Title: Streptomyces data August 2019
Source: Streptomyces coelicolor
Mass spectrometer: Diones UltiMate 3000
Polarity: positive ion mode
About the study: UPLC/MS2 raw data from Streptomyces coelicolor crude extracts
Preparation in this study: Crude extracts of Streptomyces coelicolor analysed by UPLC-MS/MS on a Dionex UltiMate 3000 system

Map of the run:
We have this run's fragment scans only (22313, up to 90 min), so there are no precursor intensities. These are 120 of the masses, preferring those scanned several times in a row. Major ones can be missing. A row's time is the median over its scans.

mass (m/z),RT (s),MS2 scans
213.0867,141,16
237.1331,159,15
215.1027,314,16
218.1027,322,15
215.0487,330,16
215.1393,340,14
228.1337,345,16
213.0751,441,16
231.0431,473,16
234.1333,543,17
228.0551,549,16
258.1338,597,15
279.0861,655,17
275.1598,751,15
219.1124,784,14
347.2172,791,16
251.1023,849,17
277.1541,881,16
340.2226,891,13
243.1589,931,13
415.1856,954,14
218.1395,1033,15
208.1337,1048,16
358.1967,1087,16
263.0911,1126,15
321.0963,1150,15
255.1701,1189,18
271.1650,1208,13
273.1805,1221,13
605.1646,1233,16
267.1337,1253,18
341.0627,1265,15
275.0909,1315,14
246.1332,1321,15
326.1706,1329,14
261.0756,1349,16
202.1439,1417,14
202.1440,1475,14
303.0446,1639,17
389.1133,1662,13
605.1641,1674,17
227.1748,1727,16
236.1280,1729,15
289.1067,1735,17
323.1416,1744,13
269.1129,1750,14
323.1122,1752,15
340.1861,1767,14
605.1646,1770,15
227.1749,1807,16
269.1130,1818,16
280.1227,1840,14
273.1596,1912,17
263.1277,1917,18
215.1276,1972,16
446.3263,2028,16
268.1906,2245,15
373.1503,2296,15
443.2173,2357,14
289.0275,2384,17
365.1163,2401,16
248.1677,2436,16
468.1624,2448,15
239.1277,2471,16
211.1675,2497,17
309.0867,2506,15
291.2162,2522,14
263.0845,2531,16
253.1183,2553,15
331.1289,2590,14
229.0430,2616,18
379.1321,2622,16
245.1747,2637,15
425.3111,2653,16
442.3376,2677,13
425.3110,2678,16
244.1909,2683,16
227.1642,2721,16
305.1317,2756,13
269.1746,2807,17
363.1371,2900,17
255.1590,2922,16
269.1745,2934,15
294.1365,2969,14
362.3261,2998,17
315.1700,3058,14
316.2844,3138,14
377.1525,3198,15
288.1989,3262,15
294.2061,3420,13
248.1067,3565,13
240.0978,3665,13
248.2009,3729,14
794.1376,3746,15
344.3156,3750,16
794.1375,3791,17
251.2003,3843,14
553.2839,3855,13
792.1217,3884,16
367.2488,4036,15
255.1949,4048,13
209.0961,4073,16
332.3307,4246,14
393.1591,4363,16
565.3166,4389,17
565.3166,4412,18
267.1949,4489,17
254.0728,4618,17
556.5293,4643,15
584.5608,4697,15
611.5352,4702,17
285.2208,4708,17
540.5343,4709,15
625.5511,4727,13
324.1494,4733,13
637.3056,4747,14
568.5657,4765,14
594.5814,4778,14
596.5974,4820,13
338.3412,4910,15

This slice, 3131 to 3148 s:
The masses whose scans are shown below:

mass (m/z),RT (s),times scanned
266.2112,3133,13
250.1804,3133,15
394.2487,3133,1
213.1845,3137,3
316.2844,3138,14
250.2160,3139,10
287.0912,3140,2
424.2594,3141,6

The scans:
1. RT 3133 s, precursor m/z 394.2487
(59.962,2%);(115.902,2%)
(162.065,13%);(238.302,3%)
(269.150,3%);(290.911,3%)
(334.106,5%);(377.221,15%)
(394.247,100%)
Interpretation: Ion formula C24H32N3O2+; adduct and structure open. (p = 0.97)

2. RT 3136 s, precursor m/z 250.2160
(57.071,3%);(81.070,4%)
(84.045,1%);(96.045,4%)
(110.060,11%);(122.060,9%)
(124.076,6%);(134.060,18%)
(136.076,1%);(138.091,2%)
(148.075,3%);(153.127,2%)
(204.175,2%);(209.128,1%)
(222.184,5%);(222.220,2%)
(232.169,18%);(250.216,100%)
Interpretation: Ion formula probably C16H28NO+. (p = 0.71)

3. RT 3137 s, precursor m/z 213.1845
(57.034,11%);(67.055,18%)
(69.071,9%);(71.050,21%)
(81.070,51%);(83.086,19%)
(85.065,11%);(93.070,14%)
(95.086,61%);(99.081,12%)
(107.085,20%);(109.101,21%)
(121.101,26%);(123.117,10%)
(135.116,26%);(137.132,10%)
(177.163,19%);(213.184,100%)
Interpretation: Precursor loses 2 H2O to 177.163. Fragments with one fitting formula: 109.101 C8H13+, 95.086 C7H11+, 83.086 C6H11+, 81.070 C6H9+, 71.050 C4H7O+.

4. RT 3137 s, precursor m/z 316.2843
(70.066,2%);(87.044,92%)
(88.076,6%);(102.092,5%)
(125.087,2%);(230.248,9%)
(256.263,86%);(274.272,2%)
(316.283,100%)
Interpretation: Fragments: 256.263 C16H34NO+, 230.248 C14H32NO+, 87.044 C4H7O2+. Tentatively 2-[dodecyl(2-hydroxyethyl)amino]ethyl acetate, CCCCCCCCCCCCN(CCO)CCOC(C)=O or a related isomer (C18H37NO3, [M+H]+). (p = 0.59)

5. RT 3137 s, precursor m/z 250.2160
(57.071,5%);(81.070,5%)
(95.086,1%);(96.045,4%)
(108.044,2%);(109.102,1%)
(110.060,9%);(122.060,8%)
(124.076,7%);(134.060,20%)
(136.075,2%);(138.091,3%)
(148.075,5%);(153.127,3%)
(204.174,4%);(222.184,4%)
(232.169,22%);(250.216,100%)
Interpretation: Ion formula probably C16H28NO+. (p = 0.71)

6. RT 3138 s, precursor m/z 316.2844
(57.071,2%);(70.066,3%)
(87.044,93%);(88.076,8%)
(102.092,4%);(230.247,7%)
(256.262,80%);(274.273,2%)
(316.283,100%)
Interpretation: Tentatively 2-[dodecyl(2-hydroxyethyl)amino]ethyl acetate, CCCCCCCCCCCCN(CCO)CCOC(C)=O or a related isomer (C18H37NO3, [M+H]+). (p = 0.59)

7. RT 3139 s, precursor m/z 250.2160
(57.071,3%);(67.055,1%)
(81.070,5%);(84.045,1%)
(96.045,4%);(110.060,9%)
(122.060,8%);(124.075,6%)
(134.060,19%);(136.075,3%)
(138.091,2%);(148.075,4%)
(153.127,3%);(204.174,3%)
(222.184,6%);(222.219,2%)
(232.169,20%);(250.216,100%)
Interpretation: Ion C16H28NO+, likely [M+H]+ of C16H27NO; structure open. (p = 0.70)

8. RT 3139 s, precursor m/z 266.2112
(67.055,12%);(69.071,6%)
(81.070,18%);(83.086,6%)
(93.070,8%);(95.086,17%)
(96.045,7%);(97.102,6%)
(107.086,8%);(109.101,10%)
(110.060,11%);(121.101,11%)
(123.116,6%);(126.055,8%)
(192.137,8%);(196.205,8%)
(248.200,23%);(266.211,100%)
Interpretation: Ion formula C16H28NO2+; adduct and structure open. (p = 1.00)

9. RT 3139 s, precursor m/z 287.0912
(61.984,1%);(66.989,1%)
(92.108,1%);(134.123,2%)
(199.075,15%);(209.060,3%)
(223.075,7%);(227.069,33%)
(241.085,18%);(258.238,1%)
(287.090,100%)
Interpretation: Ion C16H15O5+, likely [M+H]+ of C16H14O5; structure open. (p = 0.96).
Possible structures for C16H14O5 [M+H]+ (probability):
DNPA, CC1=C2C(=O)c3c(O)cccc3C=C2CC(CC(=O)O)O1: 43%
CC1OC(CC(=O)O)CC2=C1C(=O)c1ccccc1C2=O: 3%
none of these: 54%

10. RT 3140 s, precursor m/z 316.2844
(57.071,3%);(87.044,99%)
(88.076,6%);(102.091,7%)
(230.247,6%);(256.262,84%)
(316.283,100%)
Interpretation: Tentatively 2-[dodecyl(2-hydroxyethyl)amino]ethyl acetate, CCCCCCCCCCCCN(CCO)CCOC(C)=O or a related isomer (C18H37NO3, [M+H]+). (p = 0.59)

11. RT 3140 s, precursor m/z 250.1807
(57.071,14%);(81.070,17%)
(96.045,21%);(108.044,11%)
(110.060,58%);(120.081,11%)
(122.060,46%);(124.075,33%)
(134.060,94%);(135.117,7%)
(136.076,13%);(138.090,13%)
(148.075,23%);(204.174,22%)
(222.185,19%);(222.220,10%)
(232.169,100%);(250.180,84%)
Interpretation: Ion C15H24NO2+, likely [M+H]+ of C15H23NO2; structure open. (p = 0.94)

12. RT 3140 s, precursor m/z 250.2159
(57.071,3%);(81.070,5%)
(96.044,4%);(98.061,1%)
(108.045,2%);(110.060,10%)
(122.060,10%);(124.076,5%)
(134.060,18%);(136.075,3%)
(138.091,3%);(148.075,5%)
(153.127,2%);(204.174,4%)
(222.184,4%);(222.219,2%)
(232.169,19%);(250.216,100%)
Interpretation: Ion C16H28NO+, likely [M+H]+ of C16H27NO; structure open. (p = 0.71)

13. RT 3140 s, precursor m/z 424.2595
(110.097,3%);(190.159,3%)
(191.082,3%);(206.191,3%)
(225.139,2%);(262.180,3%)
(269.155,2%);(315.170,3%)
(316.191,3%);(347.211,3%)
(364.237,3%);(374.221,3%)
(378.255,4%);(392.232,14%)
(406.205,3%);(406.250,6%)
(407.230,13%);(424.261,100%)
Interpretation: Ion C25H34N3O3+, likely [M+H]+ of C25H33N3O3; structure open. This scan alone may not settle the call. (p = 0.86)

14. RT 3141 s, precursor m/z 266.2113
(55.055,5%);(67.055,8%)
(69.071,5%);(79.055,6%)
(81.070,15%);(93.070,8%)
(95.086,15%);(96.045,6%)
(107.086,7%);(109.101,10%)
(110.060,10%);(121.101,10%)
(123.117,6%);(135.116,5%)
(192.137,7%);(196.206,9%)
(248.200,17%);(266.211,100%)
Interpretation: Ion formula C16H28NO2+; adduct and structure open. (p = 1.00)

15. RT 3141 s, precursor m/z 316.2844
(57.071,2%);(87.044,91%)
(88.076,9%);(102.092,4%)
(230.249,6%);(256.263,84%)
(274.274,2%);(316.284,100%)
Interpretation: Peaks explained: 256.263 C16H34NO+, 88.076 C4H10NO+, 87.044 C4H7O2+. Tentatively 2-[dodecyl(2-hydroxyethyl)amino]ethyl acetate, CCCCCCCCCCCCN(CCO)CCOC(C)=O or a related isomer (C18H37NO3, [M+H]+). (p = 0.59)

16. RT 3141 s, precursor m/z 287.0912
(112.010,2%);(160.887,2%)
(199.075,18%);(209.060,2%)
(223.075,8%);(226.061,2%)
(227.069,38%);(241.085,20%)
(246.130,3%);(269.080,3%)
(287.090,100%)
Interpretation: Ion C16H15O5+, likely [M+H]+ of C16H14O5; structure open. (p = 0.96).
Possible structures for C16H14O5 [M+H]+ (probability):
DNPA, CC1=C2C(=O)c3c(O)cccc3C=C2CC(CC(=O)O)O1: 43%
CC1OC(CC(=O)O)CC2=C1C(=O)c1ccccc1C2=O: 3%
none of these: 54%

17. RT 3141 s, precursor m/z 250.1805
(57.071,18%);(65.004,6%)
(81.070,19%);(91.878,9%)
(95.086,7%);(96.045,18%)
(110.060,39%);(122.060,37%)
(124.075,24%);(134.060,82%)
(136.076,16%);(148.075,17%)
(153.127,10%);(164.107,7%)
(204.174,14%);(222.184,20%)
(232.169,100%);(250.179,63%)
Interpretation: Fragments: 232.169 C15H22NO+, 222.184 C14H24NO+, 134.060 C8H8NO+, 124.075 C7H10NO+, 122.060 C7H8NO+, 110.060 C6H8NO+. Ion formula probably C15H24NO2+. (p = 0.80)

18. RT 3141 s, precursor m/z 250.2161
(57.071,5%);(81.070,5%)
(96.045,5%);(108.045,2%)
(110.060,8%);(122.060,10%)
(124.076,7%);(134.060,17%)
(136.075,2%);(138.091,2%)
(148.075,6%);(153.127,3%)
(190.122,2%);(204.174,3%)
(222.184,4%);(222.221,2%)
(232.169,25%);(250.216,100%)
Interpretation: Ion formula probably C16H28NO+. (p = 0.71)

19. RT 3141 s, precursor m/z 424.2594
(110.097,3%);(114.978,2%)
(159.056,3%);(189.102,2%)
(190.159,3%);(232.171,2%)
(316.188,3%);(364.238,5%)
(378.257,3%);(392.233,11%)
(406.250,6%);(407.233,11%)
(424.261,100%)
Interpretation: Peaks explained: 407.233 C25H31N2O3+, 392.233 C24H30N3O2+. Ion C25H34N3O3+, likely [M+H]+ of C25H33N3O3; structure open. (p = 0.90)

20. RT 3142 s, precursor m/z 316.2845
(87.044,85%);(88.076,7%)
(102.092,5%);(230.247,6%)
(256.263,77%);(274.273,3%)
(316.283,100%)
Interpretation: Tentatively 2-[dodecyl(2-hydroxyethyl)amino]ethyl acetate, CCCCCCCCCCCCN(CCO)CCOC(C)=O or a related isomer (C18H37NO3, [M+H]+). (p = 0.59)

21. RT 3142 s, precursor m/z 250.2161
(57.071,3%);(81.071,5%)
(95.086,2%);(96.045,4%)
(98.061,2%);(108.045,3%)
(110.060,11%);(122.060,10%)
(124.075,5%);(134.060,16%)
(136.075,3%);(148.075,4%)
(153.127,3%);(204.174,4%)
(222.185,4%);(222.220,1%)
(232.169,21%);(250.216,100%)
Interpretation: Ion formula probably C16H28NO+. (p = 0.71)

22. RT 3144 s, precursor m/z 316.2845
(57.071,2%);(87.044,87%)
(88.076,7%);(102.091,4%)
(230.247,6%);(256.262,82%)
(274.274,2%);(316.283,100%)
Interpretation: Tentatively 2-[dodecyl(2-hydroxyethyl)amino]ethyl acetate, CCCCCCCCCCCCN(CCO)CCOC(C)=O or a related isomer (C18H37NO3, [M+H]+). (p = 0.59)

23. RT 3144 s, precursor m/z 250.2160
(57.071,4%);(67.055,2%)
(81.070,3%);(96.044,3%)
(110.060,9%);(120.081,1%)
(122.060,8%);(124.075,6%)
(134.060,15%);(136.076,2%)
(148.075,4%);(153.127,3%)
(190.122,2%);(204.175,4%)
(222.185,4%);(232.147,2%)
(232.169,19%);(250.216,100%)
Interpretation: Fragments: 122.060 C7H8NO+, 110.060 C6H8NO+. Ion formula probably C16H28NO+. (p = 0.71)

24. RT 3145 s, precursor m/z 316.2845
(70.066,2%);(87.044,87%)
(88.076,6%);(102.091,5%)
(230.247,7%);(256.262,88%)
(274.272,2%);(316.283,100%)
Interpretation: Tentatively 2-[dodecyl(2-hydroxyethyl)amino]ethyl acetate, CCCCCCCCCCCCN(CCO)CCOC(C)=O or a related isomer (C18H37NO3, [M+H]+). (p = 0.59)

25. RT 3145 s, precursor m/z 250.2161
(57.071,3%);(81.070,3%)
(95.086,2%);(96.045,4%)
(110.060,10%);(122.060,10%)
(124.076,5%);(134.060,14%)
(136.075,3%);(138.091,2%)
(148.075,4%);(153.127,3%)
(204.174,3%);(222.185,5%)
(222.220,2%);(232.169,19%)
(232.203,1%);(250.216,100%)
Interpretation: Ion C16H28NO+, likely [M+H]+ of C16H27NO; structure open. (p = 0.70)

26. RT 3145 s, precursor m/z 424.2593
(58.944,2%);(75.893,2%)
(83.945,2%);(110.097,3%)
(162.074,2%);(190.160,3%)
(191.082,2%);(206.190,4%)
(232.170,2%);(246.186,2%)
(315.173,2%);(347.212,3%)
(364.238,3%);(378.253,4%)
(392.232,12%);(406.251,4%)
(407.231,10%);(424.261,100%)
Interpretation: Ion C25H34N3O3+, likely [M+H]+ of C25H33N3O3; structure open. (p = 0.90)

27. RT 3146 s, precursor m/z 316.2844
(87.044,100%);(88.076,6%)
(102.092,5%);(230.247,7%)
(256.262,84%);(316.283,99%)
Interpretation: Peaks explained: 256.262 C16H34NO+, 230.247 C14H32NO+, 88.076 C4H10NO+, 87.044 C4H7O2+. Tentatively 2-[dodecyl(2-hydroxyethyl)amino]ethyl acetate, CCCCCCCCCCCCN(CCO)CCOC(C)=O or a related isomer (C18H37NO3, [M+H]+). (p = 0.59)

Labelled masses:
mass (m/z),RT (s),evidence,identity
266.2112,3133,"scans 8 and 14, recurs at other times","C16H28NO2+ (perhaps background, or a peak's tail)"
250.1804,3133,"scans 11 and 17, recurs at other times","probably C15H23NO2 [M+H]+ (perhaps background, or a peak's tail)"
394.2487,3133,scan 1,C24H32N3O2+
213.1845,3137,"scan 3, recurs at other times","unknown (perhaps background, or a peak's tail)"
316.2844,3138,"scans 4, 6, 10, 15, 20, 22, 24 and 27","tentatively 2-[dodecyl(2-hydroxyethyl)amino]ethyl acetate or an isomer, C18H37NO3 [M+H]+, usually a lab contaminant"
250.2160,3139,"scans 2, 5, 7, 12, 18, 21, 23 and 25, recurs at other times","probably C16H27NO [M+H]+ (perhaps background, or a peak's tail)"
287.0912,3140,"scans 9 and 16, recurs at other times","probably C16H14O5 [M+H]+ (perhaps background, or a peak's tail)"
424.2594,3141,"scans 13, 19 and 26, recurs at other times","probably C25H33N3O3 [M+H]+ (perhaps background, or a peak's tail)"